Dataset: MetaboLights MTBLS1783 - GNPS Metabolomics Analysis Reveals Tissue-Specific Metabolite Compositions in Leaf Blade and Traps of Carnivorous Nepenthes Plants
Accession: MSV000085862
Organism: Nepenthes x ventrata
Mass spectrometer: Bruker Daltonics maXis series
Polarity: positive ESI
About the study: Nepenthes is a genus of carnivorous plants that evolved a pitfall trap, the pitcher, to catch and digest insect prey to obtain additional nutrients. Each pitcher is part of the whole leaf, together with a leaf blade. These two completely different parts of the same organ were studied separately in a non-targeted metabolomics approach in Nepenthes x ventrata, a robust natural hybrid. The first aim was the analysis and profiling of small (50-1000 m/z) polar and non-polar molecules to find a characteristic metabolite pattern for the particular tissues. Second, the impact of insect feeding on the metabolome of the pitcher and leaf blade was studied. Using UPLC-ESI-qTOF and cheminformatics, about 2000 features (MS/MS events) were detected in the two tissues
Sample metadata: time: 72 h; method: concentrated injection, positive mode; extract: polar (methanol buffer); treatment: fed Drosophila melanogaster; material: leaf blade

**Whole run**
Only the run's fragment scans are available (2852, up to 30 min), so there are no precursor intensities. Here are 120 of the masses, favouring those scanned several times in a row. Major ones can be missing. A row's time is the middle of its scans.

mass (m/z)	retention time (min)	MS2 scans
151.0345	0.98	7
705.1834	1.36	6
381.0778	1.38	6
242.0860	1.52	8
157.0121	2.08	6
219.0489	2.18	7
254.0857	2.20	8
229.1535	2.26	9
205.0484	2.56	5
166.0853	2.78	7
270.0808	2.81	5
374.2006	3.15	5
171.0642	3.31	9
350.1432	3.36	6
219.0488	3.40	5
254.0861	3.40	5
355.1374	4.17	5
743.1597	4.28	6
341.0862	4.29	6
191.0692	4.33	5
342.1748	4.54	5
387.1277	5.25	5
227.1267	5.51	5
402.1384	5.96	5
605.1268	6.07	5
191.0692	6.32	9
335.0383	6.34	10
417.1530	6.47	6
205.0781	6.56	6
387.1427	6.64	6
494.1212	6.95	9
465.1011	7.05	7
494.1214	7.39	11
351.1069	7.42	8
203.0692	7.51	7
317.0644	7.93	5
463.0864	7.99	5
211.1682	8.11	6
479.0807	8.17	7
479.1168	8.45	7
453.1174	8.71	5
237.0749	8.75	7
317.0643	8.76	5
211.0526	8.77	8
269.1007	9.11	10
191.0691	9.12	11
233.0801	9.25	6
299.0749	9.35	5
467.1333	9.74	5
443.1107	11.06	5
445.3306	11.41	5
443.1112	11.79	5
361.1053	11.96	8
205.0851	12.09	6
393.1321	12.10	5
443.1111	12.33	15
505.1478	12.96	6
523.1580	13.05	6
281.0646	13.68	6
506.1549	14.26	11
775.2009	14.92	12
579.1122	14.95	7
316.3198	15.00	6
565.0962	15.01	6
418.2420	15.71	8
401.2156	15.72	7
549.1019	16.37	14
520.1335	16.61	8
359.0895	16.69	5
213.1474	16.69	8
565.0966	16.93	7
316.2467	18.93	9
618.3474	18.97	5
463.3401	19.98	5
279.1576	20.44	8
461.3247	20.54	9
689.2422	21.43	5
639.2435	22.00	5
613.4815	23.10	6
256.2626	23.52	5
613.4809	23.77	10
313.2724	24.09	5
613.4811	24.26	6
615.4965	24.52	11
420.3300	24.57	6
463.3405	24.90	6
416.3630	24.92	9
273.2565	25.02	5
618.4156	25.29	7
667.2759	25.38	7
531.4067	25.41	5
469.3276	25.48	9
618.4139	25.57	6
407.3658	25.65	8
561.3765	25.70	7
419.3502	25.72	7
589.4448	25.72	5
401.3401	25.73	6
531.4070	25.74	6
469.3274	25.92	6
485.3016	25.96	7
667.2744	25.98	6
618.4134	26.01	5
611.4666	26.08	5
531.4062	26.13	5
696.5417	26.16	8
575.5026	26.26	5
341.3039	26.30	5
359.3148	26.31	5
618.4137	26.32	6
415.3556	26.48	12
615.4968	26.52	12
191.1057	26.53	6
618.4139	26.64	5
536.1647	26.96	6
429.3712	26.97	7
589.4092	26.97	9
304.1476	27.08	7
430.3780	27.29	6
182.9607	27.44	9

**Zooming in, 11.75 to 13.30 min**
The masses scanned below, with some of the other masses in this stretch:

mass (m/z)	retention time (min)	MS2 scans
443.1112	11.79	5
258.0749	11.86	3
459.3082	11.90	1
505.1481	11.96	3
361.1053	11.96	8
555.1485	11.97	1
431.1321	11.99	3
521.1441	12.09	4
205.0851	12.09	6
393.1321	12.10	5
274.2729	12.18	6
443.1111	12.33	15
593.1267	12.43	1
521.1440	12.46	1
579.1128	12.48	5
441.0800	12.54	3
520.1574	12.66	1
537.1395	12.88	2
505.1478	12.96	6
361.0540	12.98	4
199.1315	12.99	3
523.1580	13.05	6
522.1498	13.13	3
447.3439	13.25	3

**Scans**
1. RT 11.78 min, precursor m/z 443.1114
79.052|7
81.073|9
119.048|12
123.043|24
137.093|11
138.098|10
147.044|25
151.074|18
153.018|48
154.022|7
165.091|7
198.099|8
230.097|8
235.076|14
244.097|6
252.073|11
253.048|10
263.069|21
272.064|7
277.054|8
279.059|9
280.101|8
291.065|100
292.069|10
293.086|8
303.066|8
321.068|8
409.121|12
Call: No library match. Formula: undetermined. Small ions: 165.091 C10H13O2+.

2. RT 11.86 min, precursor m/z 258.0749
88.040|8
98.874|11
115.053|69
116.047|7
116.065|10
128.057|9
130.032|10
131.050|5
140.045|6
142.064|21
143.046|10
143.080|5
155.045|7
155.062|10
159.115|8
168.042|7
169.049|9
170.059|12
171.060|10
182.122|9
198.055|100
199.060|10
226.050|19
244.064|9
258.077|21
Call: Likely formula C14H11NO4 ([M+H]+, ion C14H12NO4+). (p = 0.94).
Assigned peaks: 88.040: C3H6NO2+; 115.053: C9H7+; 131.050: C9H7O+; 142.064: C10H8N+; 169.049: C8H9O4+ (loss of C6H3N); 170.059: C11H8NO+ (loss of C3H4O3); 198.055: C12H8NO2+ (loss of C2H4O2); 226.050: C13H8NO3+ (loss of CH4O); 258.077: C14H12NO4+ precursor

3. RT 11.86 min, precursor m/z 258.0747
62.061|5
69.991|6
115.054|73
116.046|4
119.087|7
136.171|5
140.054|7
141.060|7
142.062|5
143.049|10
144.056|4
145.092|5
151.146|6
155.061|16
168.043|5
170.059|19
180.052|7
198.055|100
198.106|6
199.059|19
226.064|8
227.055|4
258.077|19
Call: Likely formula C14H11NO4 ([M+H]+, ion C14H12NO4+). A better scan would help confirm this. (p = 0.83).
Assigned peaks: 115.054: C9H7+; 143.049: C10H7O+; 168.043: C11H6NO+ (loss of C3H6O3); 170.059: C11H8NO+ (loss of C3H4O3); 198.055: C12H8NO2+ (loss of C2H4O2); 258.077: C14H12NO4+ precursor

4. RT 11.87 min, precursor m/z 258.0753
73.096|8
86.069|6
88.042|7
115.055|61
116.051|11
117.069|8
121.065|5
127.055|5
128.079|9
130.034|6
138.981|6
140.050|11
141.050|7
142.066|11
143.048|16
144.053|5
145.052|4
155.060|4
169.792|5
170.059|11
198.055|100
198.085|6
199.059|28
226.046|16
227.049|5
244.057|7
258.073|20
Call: Likely formula C14H11NO4 ([M+H]+, ion C14H12NO4+). A better scan would help confirm this. (p = 0.83).
Assigned peaks: 115.055: C9H7+; 117.069: C9H9+; 121.065: C8H9O+; 170.059: C11H8NO+ (loss of C3H4O3); 198.055: C12H8NO2+ (loss of C2H4O2); 258.073: C14H12NO4+ precursor

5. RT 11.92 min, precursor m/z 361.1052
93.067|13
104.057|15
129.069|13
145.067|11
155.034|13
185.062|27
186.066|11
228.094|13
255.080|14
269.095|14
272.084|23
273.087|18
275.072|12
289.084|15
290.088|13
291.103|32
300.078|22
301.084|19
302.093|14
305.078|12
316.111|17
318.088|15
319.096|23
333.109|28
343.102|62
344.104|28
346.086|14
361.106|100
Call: Best ion formula, uncertain: C22H17O5+.

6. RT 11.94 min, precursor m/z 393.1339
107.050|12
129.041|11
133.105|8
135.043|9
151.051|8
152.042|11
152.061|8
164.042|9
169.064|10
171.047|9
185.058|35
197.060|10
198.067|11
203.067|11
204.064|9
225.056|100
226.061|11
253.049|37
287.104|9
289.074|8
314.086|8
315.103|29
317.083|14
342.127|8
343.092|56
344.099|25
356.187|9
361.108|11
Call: Best ion formula, uncertain: C23H21O6+. A better scan would help confirm this.

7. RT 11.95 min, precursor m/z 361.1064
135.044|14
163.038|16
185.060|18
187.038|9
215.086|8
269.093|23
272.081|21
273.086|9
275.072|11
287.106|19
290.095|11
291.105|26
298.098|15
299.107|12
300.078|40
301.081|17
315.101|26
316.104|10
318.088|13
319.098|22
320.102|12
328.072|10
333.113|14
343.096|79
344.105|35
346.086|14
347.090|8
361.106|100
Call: Likely formula C22H16O5 ([M+H]+, ion C22H17O5+). (p = 0.81).
Structure candidates for C22H16O5 [M+H]+, most likely first: Cc1c(O)ccc2c1Oc1c(ccc(O)c1C)C21OC(=O)c2ccccc21 0.14; something else 0.86
Assigned peaks: 135.044: C8H7O2+; 163.038: C9H7O3+; 185.060: C12H9O2+; 187.038: C11H7O3+; 215.086: C17H11+; 272.081: C19H12O2+•; 287.106: C20H15O2+ (loss of C2H2O3); 298.098: C21H14O2+•; 299.107: C21H15O2+ (loss of CH2O3); 300.078: C20H12O3+•; 315.101: C21H15O3+ (loss of CH2O2); 318.088: C20H14O4+•; 319.098: C20H15O4+ (loss of C2H2O); 320.102: C20H16O4+•; 328.072: C21H12O4+•; 333.113: C21H17O4+ (loss of CO); 343.096: C22H15O4+ (loss of H2O); 344.105: C22H16O4+•; 347.090: C21H15O5+ (loss of CH2); 361.106: C22H17O5+ precursor

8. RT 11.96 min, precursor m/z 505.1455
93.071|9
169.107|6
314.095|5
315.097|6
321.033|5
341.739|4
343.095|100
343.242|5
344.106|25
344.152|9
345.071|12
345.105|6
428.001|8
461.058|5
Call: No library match. Formula: undetermined. Mass differences fit C6H10O5 to 343.095. Small ions: 93.071 C7H9+.

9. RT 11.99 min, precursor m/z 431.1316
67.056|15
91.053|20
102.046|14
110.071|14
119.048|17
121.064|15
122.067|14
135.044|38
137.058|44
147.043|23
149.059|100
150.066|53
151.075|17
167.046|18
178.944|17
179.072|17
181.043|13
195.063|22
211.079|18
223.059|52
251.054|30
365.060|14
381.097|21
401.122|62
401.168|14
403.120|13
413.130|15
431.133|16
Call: Best ion formula, uncertain: C22H23O9+. (p = 0.75).
Assigned peaks: 102.046: C8H6+•; 119.048: C8H7O+; 121.064: C8H9O+; 135.044: C8H7O2+; 147.043: C9H7O2+; 149.059: C9H9O2+; 150.066: C9H10O2+•; 151.075: C9H11O2+; 211.079: C7H15O7+; 223.059: C11H11O5+; 251.054: C12H11O6+; 381.097: C21H17O7+; 401.122: C21H21O8+ (loss of CH2O); 431.133: C22H23O9+ precursor

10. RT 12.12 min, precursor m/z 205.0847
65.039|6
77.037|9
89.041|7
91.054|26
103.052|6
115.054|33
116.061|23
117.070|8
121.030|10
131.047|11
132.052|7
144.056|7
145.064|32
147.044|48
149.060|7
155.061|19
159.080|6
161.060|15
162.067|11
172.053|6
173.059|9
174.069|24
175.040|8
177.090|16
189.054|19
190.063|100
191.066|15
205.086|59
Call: Composition C12H13O3+; not identified further. (p = 1.00).
Assigned peaks: 65.039: C5H5+; 91.054: C7H7+; 115.054: C9H7+ (loss of C3H6O3); 116.061: C9H8+•; 117.070: C9H9+ (loss of C3H4O3); 145.064: C10H9O+ (loss of C2H4O2); 147.044: C9H7O2+ (loss of C3H6O); 149.060: C9H9O2+ (loss of C3H4O); 159.080: C11H11O+ (loss of CH2O2); 161.060: C10H9O2+ (loss of C2H4O); 162.067: C10H10O2+•; 173.059: C11H9O2+ (loss of CH4O); 175.040: C10H7O3+ (loss of C2H6); 177.090: C11H13O2+ (loss of CO); 189.054: C11H9O3+ (loss of CH4); 190.063: C11H10O3+•; 205.086: C12H13O3+ precursor

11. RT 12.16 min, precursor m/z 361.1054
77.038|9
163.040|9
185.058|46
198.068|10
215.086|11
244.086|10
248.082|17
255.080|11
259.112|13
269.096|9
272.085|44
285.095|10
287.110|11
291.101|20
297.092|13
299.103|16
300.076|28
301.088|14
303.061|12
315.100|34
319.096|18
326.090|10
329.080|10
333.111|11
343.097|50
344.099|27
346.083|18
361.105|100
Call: Likely formula C22H16O5 ([M+H]+, ion C22H17O5+). (p = 0.95).
Structure candidates for C22H16O5 [M+H]+, most likely first: Cc1cc(O)c2c(c1)C(=O)C(c1c(C)cc3cccc(O)c3c1O)=CC2=O (in silico) 0.13; Cc1cc(O)c2c(c1)CC=C(C1=CC(=O)c3cc(C)cc(O)c3C1=O)C2=O 0.06; CC1=CC(=O)c2c(ccc(-c3ccc4cc(C)cc(O)c4c3O)c2O)C1=O 0.04; Daldiquinone, COc1cccc2c1C(=O)C(=O)C=C2c1ccc(O)c2c(OC)cccc12 0.03; something else 0.74
Assigned peaks: 77.038: C6H5+; 185.058: C12H9O2+; 198.068: C13H10O2+•; 215.086: C17H11+; 244.086: C18H12O+•; 248.082: C17H12O2+•; 255.080: C19H11O+; 259.112: C19H15O+; 269.096: C20H13O+ (loss of C2H4O4); 291.101: C19H15O3+ (loss of C3H2O2); 297.092: C21H13O2+ (loss of CH2O2 + H2O); 300.076: C20H12O3+•; 315.100: C21H15O3+ (loss of CH2O2); 319.096: C20H15O4+ (loss of C2H2O); 329.080: C21H13O4+ (loss of CH4O); 333.111: C21H17O4+ (loss of CO); 343.097: C22H15O4+ (loss of H2O); 346.083: C21H14O5+•; 361.105: C22H17O5+ precursor

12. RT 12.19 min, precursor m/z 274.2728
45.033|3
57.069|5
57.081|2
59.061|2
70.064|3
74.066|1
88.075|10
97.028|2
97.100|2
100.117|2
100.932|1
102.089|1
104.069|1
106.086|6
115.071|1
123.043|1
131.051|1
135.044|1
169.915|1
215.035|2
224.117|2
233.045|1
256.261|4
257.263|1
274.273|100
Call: Likely formula C16H35NO2 ([M+H]+, ion C16H36NO2+). (p = 0.90).
Structure candidates, most likely first: Lauryldiethanolamine, CCCCCCCCCCCCN(CCO)CCO as [M+H]+ 0.43; Palmitic acid, CCCCCCCCCCCCCCCC(=O)O as [M+NH4]+ 0.29; something else 0.28
Assigned peaks: 45.033: C2H5O+; 57.069: C4H9+; 70.064: C4H8N+; 88.075: C4H10NO+; 97.100: C7H13+; 106.086: C4H12NO2+; 274.273: C16H36NO2+ precursor

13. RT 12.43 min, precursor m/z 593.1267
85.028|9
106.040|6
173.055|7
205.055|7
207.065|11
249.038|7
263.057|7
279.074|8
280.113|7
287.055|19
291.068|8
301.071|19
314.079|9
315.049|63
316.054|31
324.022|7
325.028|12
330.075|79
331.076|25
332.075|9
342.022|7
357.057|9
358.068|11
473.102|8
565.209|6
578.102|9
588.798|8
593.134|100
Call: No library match. Formula: undetermined. Small ions: 173.055 C6H9N2O4+, 85.028 C4H5O2+.

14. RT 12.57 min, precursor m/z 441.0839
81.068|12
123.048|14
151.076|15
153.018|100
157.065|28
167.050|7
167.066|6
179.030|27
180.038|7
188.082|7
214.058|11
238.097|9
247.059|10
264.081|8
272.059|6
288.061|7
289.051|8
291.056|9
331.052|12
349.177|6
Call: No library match. Formula candidates: C20H17N4O6S+ 0.11.

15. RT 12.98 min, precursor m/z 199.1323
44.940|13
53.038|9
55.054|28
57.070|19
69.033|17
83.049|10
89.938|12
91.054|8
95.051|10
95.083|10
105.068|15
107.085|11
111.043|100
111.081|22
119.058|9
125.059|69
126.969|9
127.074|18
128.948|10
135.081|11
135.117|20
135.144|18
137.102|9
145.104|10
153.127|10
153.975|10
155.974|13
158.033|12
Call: Composition C11H19O3+; not identified further. (p = 0.98).
Assigned peaks: 53.038: C4H5+; 55.054: C4H7+; 57.070: C4H9+; 69.033: C4H5O+; 83.049: C5H7O+; 91.054: C7H7+; 107.085: C8H11+ (loss of C3H8O3); 111.043: C6H7O2+ (loss of C5H12O); 111.081: C7H11O+ (loss of C4H8O2); 125.059: C7H9O2+ (loss of C4H10O); 127.074: C7H11O2+ (loss of C4H8O); 135.081: C9H11O+; 135.117: C10H15+ (loss of CH2O2 + H2O); 153.127: C10H17O+ (loss of CH2O2)

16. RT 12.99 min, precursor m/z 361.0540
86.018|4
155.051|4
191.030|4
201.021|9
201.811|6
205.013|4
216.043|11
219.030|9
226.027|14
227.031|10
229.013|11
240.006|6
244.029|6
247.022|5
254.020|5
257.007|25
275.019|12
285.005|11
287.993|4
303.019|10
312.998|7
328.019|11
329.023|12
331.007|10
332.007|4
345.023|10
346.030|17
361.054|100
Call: Best ion formula, uncertain: C17H13O9+.

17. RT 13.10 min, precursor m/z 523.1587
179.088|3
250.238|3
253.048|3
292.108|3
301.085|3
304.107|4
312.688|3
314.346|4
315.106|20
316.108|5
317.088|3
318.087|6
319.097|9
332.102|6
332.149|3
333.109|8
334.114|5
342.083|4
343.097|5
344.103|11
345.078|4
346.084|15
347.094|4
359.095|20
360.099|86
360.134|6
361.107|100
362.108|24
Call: Best ion formula, uncertain: C28H27O10+. (p = 0.68).
Assigned peaks: 315.106: C14H19O8+; 319.097: C20H15O4+; 343.097: C22H15O4+; 344.103: C22H16O4+•; 346.084: C21H14O5+•; 359.095: C15H19O10+; 360.099: C22H16O5+•; 361.107: C22H17O5+

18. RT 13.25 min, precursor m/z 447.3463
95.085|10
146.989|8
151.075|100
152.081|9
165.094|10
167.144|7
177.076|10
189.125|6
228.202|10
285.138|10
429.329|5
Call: Best ion formula, uncertain: C28H47O4+. (p = 0.52).
Structure candidates for C28H46O4 [M+H]+, most likely first: 13'-Carboxy-gamma-tocopherol, Cc1c(O)cc2c(c1C)OC(C)(CCCC(C)CCCC(C)CCCC(C)C(=O)O)CC2 0.26; something else 0.74
Assigned peaks: 95.085: C7H11+; 151.075: C9H11O2+; 167.144: C11H19O+

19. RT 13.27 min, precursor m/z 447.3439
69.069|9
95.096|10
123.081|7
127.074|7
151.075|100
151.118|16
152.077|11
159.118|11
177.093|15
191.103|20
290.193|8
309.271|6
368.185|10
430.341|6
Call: Composition C28H47O4+; not identified further. A better scan would help confirm this. (p = 0.95).
Structure candidates for C28H46O4 [M+H]+, most likely first: 13'-Carboxy-gamma-tocopherol, Cc1c(O)cc2c(c1C)OC(C)(CCCC(C)CCCC(C)CCCC(C)C(=O)O)CC2 0.25; COc1cc(C)c2c(c1)CCC(C)(CCCC(C)CCCC(C)CCCC(C)C(=O)O)O2 0.04; something else 0.71
Assigned peaks: 69.069: C5H9+; 123.081: C8H11O+; 151.075: C9H11O2+

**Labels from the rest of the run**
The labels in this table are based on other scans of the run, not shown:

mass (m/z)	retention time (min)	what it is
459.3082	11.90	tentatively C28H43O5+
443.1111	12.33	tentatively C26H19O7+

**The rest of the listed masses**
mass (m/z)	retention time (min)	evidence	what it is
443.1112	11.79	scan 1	unlabelled
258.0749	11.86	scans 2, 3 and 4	probably C14H11NO4 [M+H]+
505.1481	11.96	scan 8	unlabelled
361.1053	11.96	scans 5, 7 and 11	probably C22H16O5 [M+H]+
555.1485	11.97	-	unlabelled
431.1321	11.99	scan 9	tentatively C22H23O9+
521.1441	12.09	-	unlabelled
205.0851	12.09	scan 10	C12H13O3+
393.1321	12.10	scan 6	tentatively C23H21O6+
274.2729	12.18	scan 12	probably C16H35NO2 [M+H]+
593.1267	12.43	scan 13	unlabelled
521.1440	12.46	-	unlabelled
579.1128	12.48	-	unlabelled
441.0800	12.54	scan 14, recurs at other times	unlabelled (perhaps background, or a peak's tail)
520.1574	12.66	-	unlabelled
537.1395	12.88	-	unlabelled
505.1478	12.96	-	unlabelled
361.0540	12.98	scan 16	tentatively C17H13O9+
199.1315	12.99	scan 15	C11H19O3+
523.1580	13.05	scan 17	tentatively C28H27O10+
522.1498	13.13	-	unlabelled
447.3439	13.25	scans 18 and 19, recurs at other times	tentatively C28H47O4+ (perhaps background, or a peak's tail)